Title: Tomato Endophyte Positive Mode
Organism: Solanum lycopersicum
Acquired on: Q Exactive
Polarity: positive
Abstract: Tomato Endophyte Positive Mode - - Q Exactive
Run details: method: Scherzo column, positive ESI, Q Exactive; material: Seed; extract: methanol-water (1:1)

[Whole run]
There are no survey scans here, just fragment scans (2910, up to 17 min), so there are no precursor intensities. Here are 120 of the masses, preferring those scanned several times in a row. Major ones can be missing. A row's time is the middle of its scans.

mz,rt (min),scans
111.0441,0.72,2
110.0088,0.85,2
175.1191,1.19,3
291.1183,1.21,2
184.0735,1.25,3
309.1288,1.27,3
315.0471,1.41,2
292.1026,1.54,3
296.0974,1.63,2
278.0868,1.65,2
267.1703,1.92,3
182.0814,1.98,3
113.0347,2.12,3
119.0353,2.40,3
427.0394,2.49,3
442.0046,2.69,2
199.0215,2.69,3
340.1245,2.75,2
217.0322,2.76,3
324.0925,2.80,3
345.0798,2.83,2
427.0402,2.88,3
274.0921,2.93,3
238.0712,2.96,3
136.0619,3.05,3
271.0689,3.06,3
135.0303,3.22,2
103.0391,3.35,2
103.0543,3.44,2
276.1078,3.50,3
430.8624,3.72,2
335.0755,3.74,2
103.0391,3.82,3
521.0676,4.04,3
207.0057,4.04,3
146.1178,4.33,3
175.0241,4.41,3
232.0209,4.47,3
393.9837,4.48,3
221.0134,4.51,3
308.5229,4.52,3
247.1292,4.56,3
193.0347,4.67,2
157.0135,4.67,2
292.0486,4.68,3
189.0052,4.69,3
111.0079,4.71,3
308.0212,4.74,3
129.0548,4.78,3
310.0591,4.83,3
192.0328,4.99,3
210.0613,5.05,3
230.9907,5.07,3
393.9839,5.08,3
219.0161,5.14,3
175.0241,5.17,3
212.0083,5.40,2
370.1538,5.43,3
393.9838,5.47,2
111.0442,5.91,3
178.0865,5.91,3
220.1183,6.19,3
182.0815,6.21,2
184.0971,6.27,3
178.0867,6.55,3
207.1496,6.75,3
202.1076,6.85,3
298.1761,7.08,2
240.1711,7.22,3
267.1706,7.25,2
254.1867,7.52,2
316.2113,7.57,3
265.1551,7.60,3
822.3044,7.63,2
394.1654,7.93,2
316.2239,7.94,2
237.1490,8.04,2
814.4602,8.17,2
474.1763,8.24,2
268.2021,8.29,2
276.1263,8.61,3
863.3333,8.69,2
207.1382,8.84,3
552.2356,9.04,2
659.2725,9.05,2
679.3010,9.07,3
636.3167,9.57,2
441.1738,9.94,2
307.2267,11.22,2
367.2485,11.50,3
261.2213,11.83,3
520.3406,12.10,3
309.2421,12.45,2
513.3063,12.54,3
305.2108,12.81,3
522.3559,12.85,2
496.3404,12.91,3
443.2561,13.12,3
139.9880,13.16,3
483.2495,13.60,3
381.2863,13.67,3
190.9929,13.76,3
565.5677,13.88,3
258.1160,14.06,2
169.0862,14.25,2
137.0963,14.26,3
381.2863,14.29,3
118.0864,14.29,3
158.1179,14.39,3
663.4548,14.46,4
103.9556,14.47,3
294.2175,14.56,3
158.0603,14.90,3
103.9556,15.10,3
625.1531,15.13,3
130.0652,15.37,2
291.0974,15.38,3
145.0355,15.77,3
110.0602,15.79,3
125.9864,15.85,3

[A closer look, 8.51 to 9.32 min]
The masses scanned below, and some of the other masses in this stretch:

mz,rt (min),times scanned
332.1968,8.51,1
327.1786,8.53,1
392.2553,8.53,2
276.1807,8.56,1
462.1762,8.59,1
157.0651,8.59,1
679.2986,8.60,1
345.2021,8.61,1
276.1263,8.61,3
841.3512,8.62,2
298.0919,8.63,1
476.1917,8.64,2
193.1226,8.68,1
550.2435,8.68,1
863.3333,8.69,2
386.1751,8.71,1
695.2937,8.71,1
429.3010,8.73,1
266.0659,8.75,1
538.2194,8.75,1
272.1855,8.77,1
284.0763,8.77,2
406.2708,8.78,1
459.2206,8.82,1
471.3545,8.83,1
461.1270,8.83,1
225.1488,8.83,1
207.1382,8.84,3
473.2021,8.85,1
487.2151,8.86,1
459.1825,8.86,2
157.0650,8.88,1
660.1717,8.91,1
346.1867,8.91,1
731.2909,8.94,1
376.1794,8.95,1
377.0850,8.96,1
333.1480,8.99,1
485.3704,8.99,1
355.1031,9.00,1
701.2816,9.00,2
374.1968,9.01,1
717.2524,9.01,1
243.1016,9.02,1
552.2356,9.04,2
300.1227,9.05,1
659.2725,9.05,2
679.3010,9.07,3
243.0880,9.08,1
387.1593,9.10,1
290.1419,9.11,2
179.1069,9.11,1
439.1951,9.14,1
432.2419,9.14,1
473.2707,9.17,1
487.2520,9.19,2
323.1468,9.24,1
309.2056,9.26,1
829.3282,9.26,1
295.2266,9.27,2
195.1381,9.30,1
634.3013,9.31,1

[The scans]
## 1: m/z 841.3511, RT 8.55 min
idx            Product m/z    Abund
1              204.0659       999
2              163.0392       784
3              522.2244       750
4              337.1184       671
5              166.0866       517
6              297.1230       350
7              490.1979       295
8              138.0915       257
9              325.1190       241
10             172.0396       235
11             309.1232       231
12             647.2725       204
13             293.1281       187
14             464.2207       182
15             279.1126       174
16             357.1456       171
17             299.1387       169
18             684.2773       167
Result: Tentatively COC(=O)C1C(=O)c2c([nH]c(Cc3[nH]c(C=O)c(C)c3CCOC3OC(CO)C(O)C(O)C3O)c2C)C1c1[nH]c(CC2NC(=O)C(C(O)CO)=C2C)c(C)c1CCC(=O)O or a related isomer (C41H52N4O15, [M+H]+). Confidence 0.56.
Fragment ions:
- m/z 684.2773 C34H42N3O12+
- m/z 522.2244 C28H32N3O7+
- m/z 490.1979 C27H28N3O6+
- m/z 357.1456 C19H21N2O5+
- m/z 337.1184 C19H17N2O4+
- m/z 325.1190 C18H17N2O4+
- m/z 309.1232 C18H17N2O3+
- m/z 299.1387 C17H19N2O3+
- m/z 297.1230 C17H17N2O3+
- m/z 293.1281 C18H17N2O2+
- m/z 279.1126 C17H15N2O2+
- m/z 204.0659 C11H10NO3+
- m/z 172.0396 C10H6NO2+
- m/z 166.0866 C9H12NO2+
- m/z 163.0392 C9H7O3+
- m/z 138.0915 C8H12NO+

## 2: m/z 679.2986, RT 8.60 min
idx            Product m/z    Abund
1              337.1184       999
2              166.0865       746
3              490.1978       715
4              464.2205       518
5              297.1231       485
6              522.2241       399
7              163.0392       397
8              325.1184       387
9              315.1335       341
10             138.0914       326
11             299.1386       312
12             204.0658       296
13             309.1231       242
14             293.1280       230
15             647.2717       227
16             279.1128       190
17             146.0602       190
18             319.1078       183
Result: Tentatively Hv-NCC-1, COC(=O)C1C(=O)c2c([nH]c(Cc3[nH]c(C=O)c(C)c3CCO)c2C)C1c1[nH]c(CC2NC(=O)C(C(O)CO)=C2C)c(C)c1CCC(=O)O (C35H42N4O10, [M+H]+). Confidence 0.58.
Possible structures for C35H42N4O10 [M+H]+ (probability):
- Hv-NCC-1, COC(=O)C1C(=O)c2c([nH]c(Cc3[nH]c(C=O)c(C)c3CCO)c2C)C1c1[nH]c(CC2NC(=O)C(C(O)CO)=C2C)c(C)c1CCC(=O)O, p=0.58
- something else, p=0.42
Fragment ions:
- m/z 647.2717 C34H39N4O9+ loss of CH4O
- m/z 522.2241 C28H32N3O7+
- m/z 490.1978 C27H28N3O6+
- m/z 337.1184 C19H17N2O4+
- m/z 325.1184 C18H17N2O4+
- m/z 319.1078 C19H15N2O3+
- m/z 315.1335 C17H19N2O4+
- m/z 309.1231 C18H17N2O3+
- m/z 299.1386 C17H19N2O3+
- m/z 297.1231 C17H17N2O3+
- m/z 293.1280 C18H17N2O2+
- m/z 279.1128 C17H15N2O2+
- m/z 204.0658 C11H10NO3+
- m/z 166.0865 C9H12NO2+
- m/z 163.0392 C9H7O3+
- m/z 146.0602 C9H8NO+
- m/z 138.0914 C8H12NO+

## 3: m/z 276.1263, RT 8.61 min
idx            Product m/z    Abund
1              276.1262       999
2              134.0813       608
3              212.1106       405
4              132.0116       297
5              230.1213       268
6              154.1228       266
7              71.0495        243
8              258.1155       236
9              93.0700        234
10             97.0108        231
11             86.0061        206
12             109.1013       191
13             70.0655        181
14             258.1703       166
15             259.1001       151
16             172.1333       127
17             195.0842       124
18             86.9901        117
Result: Tentatively 2-(7-carboxyheptyl)-1,3-thiazolidine-4-carboxylic acid, O=C(O)CCCCCCCC1NC(C(=O)O)CS1 (C12H21NO4S, [M+H]+). Confidence 0.65.
Possible structures for C12H21NO4S [M+H]+ (probability):
- 2-(7-carboxyheptyl)-1,3-thiazolidine-4-carboxylic acid, O=C(O)CCCCCCCC1NC(C(=O)O)CS1, p=0.65
- something else, p=0.35
Fragment ions:
- m/z 276.1262 precursor
- m/z 259.1001 C12H19O4S+ loss of NH3
- m/z 258.1155 C12H20NO3S+ loss of H2O
- m/z 230.1213 C11H20NO2S+ loss of CH2O2
- m/z 212.1106 C11H18NOS+ loss of CH2O2 + H2O
- m/z 195.0842 C11H15OS+
- m/z 172.1333 C9H18NO2+
- m/z 154.1228 C9H16NO+
- m/z 134.0813 C5H12NO3+
- m/z 132.0116 C4H6NO2S+
- m/z 109.1013 C8H13+
- m/z 97.0108 C5H5S+
- m/z 93.0700 C7H9+
- m/z 86.9901 C3H3OS+
- m/z 86.0061 C3H4NS+
- m/z 71.0495 C4H7O+
- m/z 70.0655 C4H8N+

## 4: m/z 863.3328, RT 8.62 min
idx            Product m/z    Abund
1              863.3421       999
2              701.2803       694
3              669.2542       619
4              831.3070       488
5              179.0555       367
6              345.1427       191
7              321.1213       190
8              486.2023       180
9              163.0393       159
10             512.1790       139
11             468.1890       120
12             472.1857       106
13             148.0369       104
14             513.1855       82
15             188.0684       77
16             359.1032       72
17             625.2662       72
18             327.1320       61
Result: Comes out with scan 1, and together they fit one molecule, C41H52N4O15, as [M+H]+ there and [M+Na]+ here. Going by this scan only: Mass differences fit CH4O to 831.3070, C6H10O5 to 701.2803.

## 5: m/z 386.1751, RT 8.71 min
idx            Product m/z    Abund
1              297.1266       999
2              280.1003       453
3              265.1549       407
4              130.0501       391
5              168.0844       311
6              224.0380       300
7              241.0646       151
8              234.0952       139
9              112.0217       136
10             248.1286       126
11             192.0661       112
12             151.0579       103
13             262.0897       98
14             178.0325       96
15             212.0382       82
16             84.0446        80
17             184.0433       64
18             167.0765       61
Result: Fragments with one fitting formula: 130.0501 C5H8NO3+, 84.0446 C4H6NO+. Candidate ion formulas, none certain: C17H28N3O5S+ 0.47.

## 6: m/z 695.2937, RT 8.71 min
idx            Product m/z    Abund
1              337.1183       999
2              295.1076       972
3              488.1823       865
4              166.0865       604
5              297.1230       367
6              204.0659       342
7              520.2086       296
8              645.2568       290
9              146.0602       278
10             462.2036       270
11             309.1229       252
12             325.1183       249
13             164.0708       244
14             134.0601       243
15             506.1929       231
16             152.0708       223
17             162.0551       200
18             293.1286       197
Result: Likely formula C35H42N4O11 ([M+H]+, ion C35H43N4O11+). Confidence 0.92.
Fragment ions:
- m/z 645.2568 C34H37N4O9+
- m/z 520.2086 C28H30N3O7+
- m/z 506.1929 C27H28N3O7+
- m/z 488.1823 C27H26N3O6+
- m/z 462.2036 C26H28N3O5+
- m/z 337.1183 C19H17N2O4+
- m/z 325.1183 C18H17N2O4+
- m/z 309.1229 C18H17N2O3+
- m/z 297.1230 C17H17N2O3+
- m/z 295.1076 C17H15N2O3+
- m/z 293.1286 C18H17N2O2+
- m/z 204.0659 C11H10NO3+
- m/z 166.0865 C9H12NO2+
- m/z 164.0708 C9H10NO2+
- m/z 162.0551 C9H8NO2+
- m/z 152.0708 C8H10NO2+
- m/z 146.0602 C9H8NO+
- m/z 134.0601 C8H8NO+

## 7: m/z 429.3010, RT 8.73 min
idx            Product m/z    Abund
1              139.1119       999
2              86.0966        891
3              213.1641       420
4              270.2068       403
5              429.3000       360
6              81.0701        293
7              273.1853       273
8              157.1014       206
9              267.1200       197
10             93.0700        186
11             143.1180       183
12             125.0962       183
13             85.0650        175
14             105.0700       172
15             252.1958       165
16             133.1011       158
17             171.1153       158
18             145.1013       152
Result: Fragments with one fitting formula: 157.1014 C12H13+, 145.1013 C11H13+, 143.1180 C7H15N2O+, 139.1119 C9H15O+, 133.1011 C10H13+, 125.0962 C8H13O+, 105.0700 C8H9+, 93.0700 C7H9+, 86.0966 C5H12N+, 85.0650 C5H9O+, 81.0701 C6H9+. Possible markers: 86.0966 (leucine or isoleucine immonium). Candidate ion formulas, none certain: C20H41N6O2S+ 0.25.

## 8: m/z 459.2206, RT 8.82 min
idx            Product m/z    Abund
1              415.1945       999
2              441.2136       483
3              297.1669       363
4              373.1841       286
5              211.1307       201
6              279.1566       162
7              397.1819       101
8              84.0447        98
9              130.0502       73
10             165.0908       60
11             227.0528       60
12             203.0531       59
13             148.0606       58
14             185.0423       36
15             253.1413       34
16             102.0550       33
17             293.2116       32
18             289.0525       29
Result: Likely formula C20H36O10 ([M+Na]+, ion C20H36NaO10+). Confidence 0.94.
Fragment ions:
- m/z 415.1945 C18H32NaO9+ loss of C2H4O
- m/z 397.1819 C18H30NaO8+ loss of C2H6O2
- m/z 373.1841 C16H30NaO8+ loss of C4H6O2
- m/z 297.1669 C14H26NaO5+
- m/z 279.1566 C14H24NaO4+
- m/z 227.0528 C8H12NaO6+
- m/z 211.1307 C10H20NaO3+
- m/z 203.0531 C6H12NaO6+
- m/z 165.0908 C10H13O2+

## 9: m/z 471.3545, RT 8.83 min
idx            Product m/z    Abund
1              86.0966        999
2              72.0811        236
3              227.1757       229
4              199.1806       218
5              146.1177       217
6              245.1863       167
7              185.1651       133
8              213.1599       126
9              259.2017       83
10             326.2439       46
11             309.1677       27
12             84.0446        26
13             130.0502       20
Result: Likely formula C24H46N4O5 ([M+H]+, ion C24H47N4O5+). Confidence 0.92.
Fragment ions:
- m/z 326.2439 C17H32N3O3+
- m/z 259.2017 C13H27N2O3+
- m/z 245.1863 C12H25N2O3+
- m/z 227.1757 C12H23N2O2+
- m/z 213.1599 C11H21N2O2+
- m/z 199.1806 C11H23N2O+
- m/z 185.1651 C10H21N2O+
- m/z 146.1177 C7H16NO2+
- m/z 86.0966 C5H12N+
- m/z 72.0811 C4H10N+

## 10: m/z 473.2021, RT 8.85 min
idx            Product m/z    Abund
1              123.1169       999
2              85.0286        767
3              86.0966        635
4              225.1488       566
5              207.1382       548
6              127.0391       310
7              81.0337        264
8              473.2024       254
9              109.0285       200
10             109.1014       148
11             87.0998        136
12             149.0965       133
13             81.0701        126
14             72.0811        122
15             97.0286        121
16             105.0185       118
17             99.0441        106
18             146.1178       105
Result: Mass differences fit C12H20O10 to 149.0965. Fragments with one fitting formula: 149.0965 C10H13O+, 146.1178 C7H16NO2+, 127.0391 C6H7O3+, 123.1169 C9H15+, 109.1014 C8H13+, 109.0285 C6H5O2+, 105.0185 C3H5O4+, 99.0441 C5H7O2+, 97.0286 C5H5O2+, 86.0966 C5H12N+, 85.0286 C4H5O2+, 81.0701 C6H9+, 81.0337 C5H5O+, 72.0811 C4H10N+. Possible markers: 86.0966 (leucine or isoleucine immonium).

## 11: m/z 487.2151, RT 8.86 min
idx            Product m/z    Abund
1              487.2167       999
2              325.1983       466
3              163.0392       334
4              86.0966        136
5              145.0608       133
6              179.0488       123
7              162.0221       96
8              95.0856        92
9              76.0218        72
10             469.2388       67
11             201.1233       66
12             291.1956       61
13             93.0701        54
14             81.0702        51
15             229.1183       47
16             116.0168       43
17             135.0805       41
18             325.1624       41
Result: Fragments with one fitting formula: 145.0608 C5H9N2O3+, 95.0856 C7H11+, 93.0701 C7H9+, 86.0966 C5H12N+, 81.0702 C6H9+. Possible markers: 86.0966 (leucine or isoleucine immonium). Candidate ion formulas, none certain: C19H31N6O9+ 0.09.

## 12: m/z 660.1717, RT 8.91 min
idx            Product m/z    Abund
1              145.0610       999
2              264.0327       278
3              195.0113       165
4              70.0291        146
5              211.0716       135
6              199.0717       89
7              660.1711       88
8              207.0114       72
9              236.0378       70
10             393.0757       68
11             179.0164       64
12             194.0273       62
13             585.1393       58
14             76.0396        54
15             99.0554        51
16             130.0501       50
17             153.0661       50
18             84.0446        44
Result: Likely formula C26H33N3O15S ([M+H]+, ion C26H34N3O15S+). Confidence 0.88.
Fragment ions:
- m/z 660.1711 precursor
- m/z 585.1393 C24H29N2O13S+ loss of C2H5NO2
- m/z 393.0757 C17H17N2O7S+
- m/z 236.0378 C11H10NO3S+
- m/z 211.0716 C9H11N2O4+
- m/z 207.0114 C10H7O3S+
- m/z 199.0717 C8H11N2O4+
- m/z 195.0113 C9H7O3S+
- m/z 194.0273 C9H8NO2S+
- m/z 179.0164 C9H7O2S+
- m/z 153.0661 C7H9N2O2+
- m/z 145.0610 C5H9N2O3+
- m/z 130.0501 C5H8NO3+
- m/z 99.0554 C4H7N2O+
- m/z 84.0446 C4H6NO+
- m/z 76.0396 C2H6NO2+
- m/z 70.0291 C3H4NO+

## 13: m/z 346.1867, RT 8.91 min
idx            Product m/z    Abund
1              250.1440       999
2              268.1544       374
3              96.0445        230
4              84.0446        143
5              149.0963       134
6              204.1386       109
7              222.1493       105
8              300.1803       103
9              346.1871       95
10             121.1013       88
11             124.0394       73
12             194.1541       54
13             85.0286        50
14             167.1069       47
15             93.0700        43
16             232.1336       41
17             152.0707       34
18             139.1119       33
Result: Likely formula C16H27NO7 ([M+H]+, ion C16H28NO7+). Confidence 1.00.
Fragment ions:
- m/z 346.1871 precursor
- m/z 300.1803 C15H26NO5+ loss of CH2O2
- m/z 268.1544 C14H22NO4+ loss of C2H6O3
- m/z 250.1440 C14H20NO3+
- m/z 232.1336 C14H18NO2+
- m/z 222.1493 C13H20NO2+
- m/z 204.1386 C13H18NO+
- m/z 194.1541 C12H20NO+
- m/z 167.1069 C10H15O2+
- m/z 149.0963 C10H13O+
- m/z 124.0394 C6H6NO2+
- m/z 121.1013 C9H13+
- m/z 96.0445 C5H6NO+
- m/z 93.0700 C7H9+
- m/z 85.0286 C4H5O2+
- m/z 84.0446 C4H6NO+

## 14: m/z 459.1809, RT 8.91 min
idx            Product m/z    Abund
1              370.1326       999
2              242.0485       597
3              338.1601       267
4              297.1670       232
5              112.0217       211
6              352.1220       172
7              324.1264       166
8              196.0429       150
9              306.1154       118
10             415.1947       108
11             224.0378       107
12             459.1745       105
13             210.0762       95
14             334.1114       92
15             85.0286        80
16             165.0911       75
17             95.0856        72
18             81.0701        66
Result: Fragments with one fitting formula: 95.0856 C7H11+, 85.0286 C4H5O2+, 81.0701 C6H9+. Candidate ion formulas, none certain: C20H31N2O8S+ 0.40.

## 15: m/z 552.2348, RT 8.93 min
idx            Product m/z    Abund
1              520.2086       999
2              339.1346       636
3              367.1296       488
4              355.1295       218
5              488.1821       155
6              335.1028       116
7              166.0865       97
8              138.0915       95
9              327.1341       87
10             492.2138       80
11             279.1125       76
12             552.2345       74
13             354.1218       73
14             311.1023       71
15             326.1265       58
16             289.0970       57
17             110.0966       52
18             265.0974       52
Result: Likely formula C29H33N3O8 ([M+H]+, ion C29H34N3O8+). Confidence 0.76. Class: Tetrapyrroles and derivatives.
Fragment ions:
- m/z 552.2345 precursor
- m/z 520.2086 C28H30N3O7+ loss of CH4O
- m/z 492.2138 C27H30N3O6+ loss of C2H4O2
- m/z 488.1821 C27H26N3O6+
- m/z 367.1296 C20H19N2O5+
- m/z 355.1295 C19H19N2O5+
- m/z 339.1346 C19H19N2O4+
- m/z 335.1028 C19H15N2O4+
- m/z 327.1341 C18H19N2O4+
- m/z 311.1023 C17H15N2O4+
- m/z 289.0970 C18H13N2O2+
- m/z 279.1125 C17H15N2O2+
- m/z 265.0974 C16H13N2O2+
- m/z 166.0865 C9H12NO2+
- m/z 138.0915 C8H12NO+
- m/z 110.0966 C7H12N+

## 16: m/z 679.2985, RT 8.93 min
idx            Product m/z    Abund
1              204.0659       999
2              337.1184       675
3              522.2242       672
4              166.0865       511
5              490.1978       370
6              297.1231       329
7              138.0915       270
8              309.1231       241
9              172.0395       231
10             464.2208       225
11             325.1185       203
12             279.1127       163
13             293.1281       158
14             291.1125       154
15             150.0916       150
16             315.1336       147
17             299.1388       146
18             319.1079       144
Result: Tentatively Hv-NCC-1, COC(=O)C1C(=O)c2c([nH]c(Cc3[nH]c(C=O)c(C)c3CCO)c2C)C1c1[nH]c(CC2NC(=O)C(C(O)CO)=C2C)c(C)c1CCC(=O)O (C35H42N4O10, [M+H]+). Confidence 0.58.
Possible structures for C35H42N4O10 [M+H]+ (probability):
- Hv-NCC-1, COC(=O)C1C(=O)c2c([nH]c(Cc3[nH]c(C=O)c(C)c3CCO)c2C)C1c1[nH]c(CC2NC(=O)C(C(O)CO)=C2C)c(C)c1CCC(=O)O, p=0.58
- something else, p=0.42
Fragment ions:
- m/z 522.2242 C28H32N3O7+
- m/z 490.1978 C27H28N3O6+
- m/z 337.1184 C19H17N2O4+
- m/z 325.1185 C18H17N2O4+
- m/z 319.1079 C19H15N2O3+
- m/z 315.1336 C17H19N2O4+
- m/z 309.1231 C18H17N2O3+
- m/z 299.1388 C17H19N2O3+
- m/z 297.1231 C17H17N2O3+
- m/z 293.1281 C18H17N2O2+
- m/z 291.1125 C18H15N2O2+
- m/z 279.1127 C17H15N2O2+
- m/z 204.0659 C11H10NO3+
- m/z 172.0395 C10H6NO2+
- m/z 166.0865 C9H12NO2+
- m/z 150.0916 C9H12NO+
- m/z 138.0915 C8H12NO+

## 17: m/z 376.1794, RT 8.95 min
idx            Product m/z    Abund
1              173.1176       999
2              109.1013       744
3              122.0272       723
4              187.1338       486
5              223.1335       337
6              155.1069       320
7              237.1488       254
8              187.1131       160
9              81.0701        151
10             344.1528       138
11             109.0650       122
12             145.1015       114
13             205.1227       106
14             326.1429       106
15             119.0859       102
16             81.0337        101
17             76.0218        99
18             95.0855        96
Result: Likely formula C17H29NO6S ([M+H]+, ion C17H30NO6S+). Confidence 0.73. Class: Carboxylic acids and derivatives.
Fragment ions:
- m/z 344.1528 C16H26NO5S+ loss of CH4O
- m/z 326.1429 C16H24NO4S+
- m/z 237.1488 C14H21O3+
- m/z 223.1335 C13H19O3+
- m/z 205.1227 C13H17O2+
- m/z 187.1338 C10H19O3+
- m/z 173.1176 C9H17O3+
- m/z 155.1069 C9H15O2+
- m/z 145.1015 C11H13+
- m/z 122.0272 C3H8NO2S+
- m/z 119.0859 C9H11+
- m/z 109.1013 C8H13+
- m/z 109.0650 C7H9O+
- m/z 95.0855 C7H11+
- m/z 81.0701 C6H9+
- m/z 81.0337 C5H5O+
- m/z 76.0218 C2H6NS+

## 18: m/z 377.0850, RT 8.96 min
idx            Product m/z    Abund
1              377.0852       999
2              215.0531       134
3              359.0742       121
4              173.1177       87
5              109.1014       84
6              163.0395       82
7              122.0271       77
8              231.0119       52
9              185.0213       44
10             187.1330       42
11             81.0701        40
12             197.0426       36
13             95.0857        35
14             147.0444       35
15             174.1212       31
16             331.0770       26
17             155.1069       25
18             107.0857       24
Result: Mass differences fit H2O to 359.0742. Fragments with one fitting formula: 173.1177 C9H17O3+, 155.1069 C9H15O2+, 109.1014 C8H13+, 107.0857 C8H11+, 95.0857 C7H11+, 81.0701 C6H9+. Candidate ion formulas, none certain: C14H21N2O6S2+ 0.23.

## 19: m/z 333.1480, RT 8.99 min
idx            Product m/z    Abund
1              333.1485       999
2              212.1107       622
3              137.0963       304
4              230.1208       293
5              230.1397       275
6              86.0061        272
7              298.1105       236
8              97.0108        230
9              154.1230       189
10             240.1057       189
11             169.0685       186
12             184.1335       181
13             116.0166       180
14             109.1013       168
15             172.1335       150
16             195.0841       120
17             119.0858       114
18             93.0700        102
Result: Likely formula C14H24N2O5S ([M+H]+, ion C14H25N2O5S+). Confidence 0.90. Class: Carboxylic acids and derivatives.
Possible structures for C14H24N2O5S [M+H]+ (probability):
- O=C(O)CCCCCCCC1NC(C(=O)NCC(=O)O)CS1 (in silico), p=0.17
- something else, p=0.83
Fragment ions:
- m/z 333.1485 precursor
- m/z 298.1105 C14H20NO4S+ loss of H2O + NH3
- m/z 240.1057 C12H18NO2S+ loss of C2H7NO3
- m/z 230.1397 C11H20NO4+
- m/z 230.1208 C11H20NO2S+
- m/z 212.1107 C11H18NOS+
- m/z 195.0841 C11H15OS+
- m/z 184.1335 C10H18NO2+
- m/z 172.1335 C9H18NO2+
- m/z 169.0685 C9H13OS+
- m/z 154.1230 C9H16NO+
- m/z 137.0963 C9H13O+
- m/z 119.0858 C9H11+
- m/z 116.0166 C4H6NOS+
- m/z 109.1013 C8H13+
- m/z 97.0108 C5H5S+
- m/z 93.0700 C7H9+
- m/z 86.0061 C3H4NS+

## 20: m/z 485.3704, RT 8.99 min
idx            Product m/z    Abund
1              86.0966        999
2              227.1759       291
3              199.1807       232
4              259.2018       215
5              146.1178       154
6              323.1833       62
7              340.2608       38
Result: Tentatively COC(=O)C(CC(C)C)NC(=O)C(CC(C)C)NC(=O)C(CC(C)C)NC(=O)C(N)CC(C)C or a related isomer (C25H48N4O5, [M+H]+). Confidence 0.51. Class: Polypeptides.
Possible structures for C25H48N4O5 [M+H]+ (probability):
- COC(=O)C(CC(C)C)NC(=O)C(CC(C)C)NC(=O)C(CC(C)C)NC(=O)C(N)CC(C)C, p=0.34
- something else, p=0.66
Fragment ions:
- m/z 259.2018 C13H27N2O3+
- m/z 227.1759 C12H23N2O2+
- m/z 199.1807 C11H23N2O+
- m/z 146.1178 C7H16NO2+
- m/z 86.0966 C5H12N+

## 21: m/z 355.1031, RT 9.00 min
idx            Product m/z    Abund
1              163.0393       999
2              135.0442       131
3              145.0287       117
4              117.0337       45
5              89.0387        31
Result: Neutral formula C16H18O9 ([M+H]+); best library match Chlorogenic Acid, SMILES c1c(C=CC(=O)OC2CC(O)(C(=O)O)CC(O)C2O)ccc(O)c1O. Could also be Cryptochlorogenic acid (O=C(C=Cc1ccc(O)c(O)c1)OC1C(O)CC(O)(C(=O)O)CC1O).
Fragment ions:
- m/z 163.0393 C9H7O3+
- m/z 145.0287 C9H5O2+
- m/z 135.0442 C8H7O2+
- m/z 117.0337 C8H5O+
- m/z 89.0387 C7H5+

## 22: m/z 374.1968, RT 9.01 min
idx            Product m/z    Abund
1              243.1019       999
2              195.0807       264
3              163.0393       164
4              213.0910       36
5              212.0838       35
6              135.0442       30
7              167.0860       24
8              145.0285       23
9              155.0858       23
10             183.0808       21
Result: Best ion formula, uncertain: C21H28NO5+. Confidence 0.76.
Fragment ions:
- m/z 243.1019 C15H15O3+
- m/z 195.0807 C14H11O+
- m/z 163.0393 C9H7O3+

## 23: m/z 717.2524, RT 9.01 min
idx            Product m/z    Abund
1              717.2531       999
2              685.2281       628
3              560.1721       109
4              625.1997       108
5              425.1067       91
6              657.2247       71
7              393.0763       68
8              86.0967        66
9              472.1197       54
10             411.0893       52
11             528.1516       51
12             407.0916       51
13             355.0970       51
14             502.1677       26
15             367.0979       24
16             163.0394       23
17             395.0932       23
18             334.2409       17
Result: Mass differences fit CH4O to 685.2281. Fragments with one fitting formula: 86.0967 C5H12N+.

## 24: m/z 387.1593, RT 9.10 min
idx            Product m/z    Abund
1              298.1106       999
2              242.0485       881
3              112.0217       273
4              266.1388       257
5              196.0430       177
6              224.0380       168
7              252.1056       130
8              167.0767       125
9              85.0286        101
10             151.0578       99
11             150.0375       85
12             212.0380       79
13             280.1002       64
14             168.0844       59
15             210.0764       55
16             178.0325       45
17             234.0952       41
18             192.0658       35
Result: Fragments with one fitting formula: 85.0286 C4H5O2+. Candidate ion formulas, none certain: C17H27N2O6S+ 0.49.

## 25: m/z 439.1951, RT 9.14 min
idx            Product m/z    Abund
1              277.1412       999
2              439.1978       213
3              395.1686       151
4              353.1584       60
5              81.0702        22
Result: Best ion formula, uncertain: C20H32NaO9+. The call may need more than this one scan. Confidence 0.67.
Fragment ions:
- m/z 439.1978 precursor
- m/z 395.1686 C18H28NaO8+ loss of C2H4O
- m/z 277.1412 C14H22NaO4+

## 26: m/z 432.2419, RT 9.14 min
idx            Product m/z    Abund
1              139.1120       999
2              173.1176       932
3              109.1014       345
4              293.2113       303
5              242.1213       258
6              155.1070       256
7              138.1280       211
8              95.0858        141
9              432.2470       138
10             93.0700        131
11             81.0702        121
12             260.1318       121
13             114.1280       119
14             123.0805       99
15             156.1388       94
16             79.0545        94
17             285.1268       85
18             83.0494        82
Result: Best ion formula, uncertain: C21H38NO6S+. This scan alone may not settle the call. Confidence 0.79.
Fragment ions:
- m/z 432.2470 precursor
- m/z 293.2113 C18H29O3+
- m/z 260.1318 C12H22NO3S+
- m/z 242.1213 C12H20NO2S+
- m/z 173.1176 C9H17O3+
- m/z 156.1388 C9H18NO+
- m/z 155.1070 C9H15O2+
- m/z 139.1120 C9H15O+
- m/z 138.1280 C9H16N+
- m/z 123.0805 C8H11O+
- m/z 114.1280 C7H16N+
- m/z 109.1014 C8H13+
- m/z 95.0858 C7H11+
- m/z 93.0700 C7H9+
- m/z 83.0494 C5H7O+
- m/z 81.0702 C6H9+
- m/z 79.0545 C6H7+

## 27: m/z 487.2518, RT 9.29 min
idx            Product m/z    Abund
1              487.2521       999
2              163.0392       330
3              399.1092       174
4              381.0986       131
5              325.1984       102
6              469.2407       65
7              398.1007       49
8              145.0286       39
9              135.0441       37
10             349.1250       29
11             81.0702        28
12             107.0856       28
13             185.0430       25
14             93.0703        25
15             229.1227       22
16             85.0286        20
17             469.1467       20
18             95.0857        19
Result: Likely formula C22H40O10 ([M+Na]+, ion C22H40NaO10+). Confidence 0.94.
Fragment ions:
- m/z 487.2521 precursor
- m/z 469.2407 C22H38NaO9+ loss of H2O
- m/z 325.1984 C16H30NaO5+
- m/z 229.1227 C15H17O2+
- m/z 185.0430 C6H10NaO5+
- m/z 163.0392 C9H7O3+
- m/z 145.0286 C9H5O2+
- m/z 135.0441 C8H7O2+
- m/z 107.0856 C8H11+
- m/z 95.0857 C7H11+
- m/z 93.0703 C7H9+
- m/z 85.0286 C4H5O2+
- m/z 81.0702 C6H9+

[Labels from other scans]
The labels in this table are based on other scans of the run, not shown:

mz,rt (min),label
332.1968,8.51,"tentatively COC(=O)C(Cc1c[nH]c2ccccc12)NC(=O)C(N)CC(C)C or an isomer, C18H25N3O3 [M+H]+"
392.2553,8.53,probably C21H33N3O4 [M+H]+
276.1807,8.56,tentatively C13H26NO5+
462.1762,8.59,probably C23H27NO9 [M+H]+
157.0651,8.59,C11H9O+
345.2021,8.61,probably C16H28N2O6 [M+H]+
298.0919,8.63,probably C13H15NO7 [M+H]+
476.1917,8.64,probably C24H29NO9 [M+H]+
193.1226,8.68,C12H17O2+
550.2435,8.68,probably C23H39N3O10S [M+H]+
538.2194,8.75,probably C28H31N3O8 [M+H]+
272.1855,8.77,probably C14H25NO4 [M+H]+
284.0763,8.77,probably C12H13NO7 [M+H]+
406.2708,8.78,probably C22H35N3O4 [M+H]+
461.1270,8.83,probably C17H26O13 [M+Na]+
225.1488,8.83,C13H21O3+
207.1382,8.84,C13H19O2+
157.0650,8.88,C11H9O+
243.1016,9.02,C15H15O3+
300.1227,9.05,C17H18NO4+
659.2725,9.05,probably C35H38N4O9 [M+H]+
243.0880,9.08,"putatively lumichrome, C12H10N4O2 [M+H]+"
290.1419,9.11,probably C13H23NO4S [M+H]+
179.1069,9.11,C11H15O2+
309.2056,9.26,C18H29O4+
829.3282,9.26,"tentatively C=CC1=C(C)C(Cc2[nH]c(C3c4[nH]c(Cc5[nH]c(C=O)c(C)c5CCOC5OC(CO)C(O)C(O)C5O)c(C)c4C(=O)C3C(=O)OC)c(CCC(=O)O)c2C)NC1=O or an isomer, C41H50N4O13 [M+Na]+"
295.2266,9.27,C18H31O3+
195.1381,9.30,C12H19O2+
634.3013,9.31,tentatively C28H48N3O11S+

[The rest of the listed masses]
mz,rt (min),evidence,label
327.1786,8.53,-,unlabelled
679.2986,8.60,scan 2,"tentatively Hv-NCC-1, C35H42N4O10 [M+H]+"
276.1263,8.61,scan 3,"tentatively 2-(7-carboxyheptyl)-1,3-thiazolidine-4-carboxylic acid, C12H21NO4S [M+H]+"
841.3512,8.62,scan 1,"tentatively COC(=O)C1C(=O)c2c([nH]c(Cc3[nH]c(C=O)c(C)c3CCOC3OC(CO)C(O)C(O)C3O)c2C)C1c1[nH]c(CC2NC(=O)C(C(O)CO)=C2C)c(C)c1CCC(=O)O or an isomer, C41H52N4O15 [M+H]+"
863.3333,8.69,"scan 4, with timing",probably [M+Na]+ of the molecule that gives 841.3512 (C41H52N4O15)
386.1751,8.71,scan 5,unlabelled
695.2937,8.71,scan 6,probably C35H42N4O11 [M+H]+
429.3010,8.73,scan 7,unlabelled
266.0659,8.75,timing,probably [M+H-H2O]+ of the molecule that gives 284.0763 (C12H13NO7)
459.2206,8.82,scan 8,probably C20H36O10 [M+Na]+
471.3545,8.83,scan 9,probably C24H46N4O5 [M+H]+
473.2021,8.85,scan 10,unlabelled
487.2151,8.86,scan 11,unlabelled
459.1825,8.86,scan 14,unlabelled
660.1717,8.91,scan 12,probably C26H33N3O15S [M+H]+
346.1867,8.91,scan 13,probably C16H27NO7 [M+H]+
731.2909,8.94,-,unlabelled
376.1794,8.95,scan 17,probably C17H29NO6S [M+H]+
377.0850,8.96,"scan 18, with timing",probably [M+Na]+ of the molecule that gives 355.1031 (putatively Chlorogenic Acid or an isomer)
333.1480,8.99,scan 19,probably C14H24N2O5S [M+H]+
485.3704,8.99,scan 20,"tentatively COC(=O)C(CC(C)C)NC(=O)C(CC(C)C)NC(=O)C(CC(C)C)NC(=O)C(N)CC(C)C or an isomer, C25H48N4O5 [M+H]+"
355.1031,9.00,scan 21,"putatively Chlorogenic Acid or an isomer, C16H18O9 [M+H]+"
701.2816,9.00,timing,probably [M+Na]+ of the molecule that gives 679.3010 (tentatively Hv-NCC-1)
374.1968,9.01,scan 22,tentatively C21H28NO5+
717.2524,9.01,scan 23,unlabelled
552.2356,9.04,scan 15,probably C29H33N3O8 [M+H]+
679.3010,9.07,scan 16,"tentatively Hv-NCC-1, C35H42N4O10 [M+H]+"
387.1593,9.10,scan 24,unlabelled
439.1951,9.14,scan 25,tentatively C20H32NaO9+
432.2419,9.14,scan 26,tentatively C21H38NO6S+
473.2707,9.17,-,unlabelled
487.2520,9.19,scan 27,probably C22H40O10 [M+Na]+
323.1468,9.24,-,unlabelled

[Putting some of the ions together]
- At 8.62 min, 2 masses probably come from one molecule, tentatively COC(=O)C1C(=O)c2c([nH]c(Cc3[nH]c(C=O)c(C)c3CCOC3OC(CO)C(O)C(O)C3O)c2C)C1c1[nH]c(CC2NC(=O)C(C(O)CO)=C2C)c(C)c1CCC(=O)O or an isomer (C41H52N4O15): 841.3512 [M+H]+ and 863.3333 [M+Na]+.
- At 8.77 min, 2 masses probably come from one molecule, C12H13NO7: 284.0763 [M+H]+ and 266.0659 [M+H-H2O]+.
- At 9.00 min, 2 masses probably come from one molecule, putatively Chlorogenic Acid or an isomer (C16H18O9): 355.1031 [M+H]+ and 377.0850 [M+Na]+.
- At 9.07 min, 2 masses probably come from one molecule, tentatively Hv-NCC-1 (C35H42N4O10): 679.3010 [M+H]+ and 701.2816 [M+Na]+.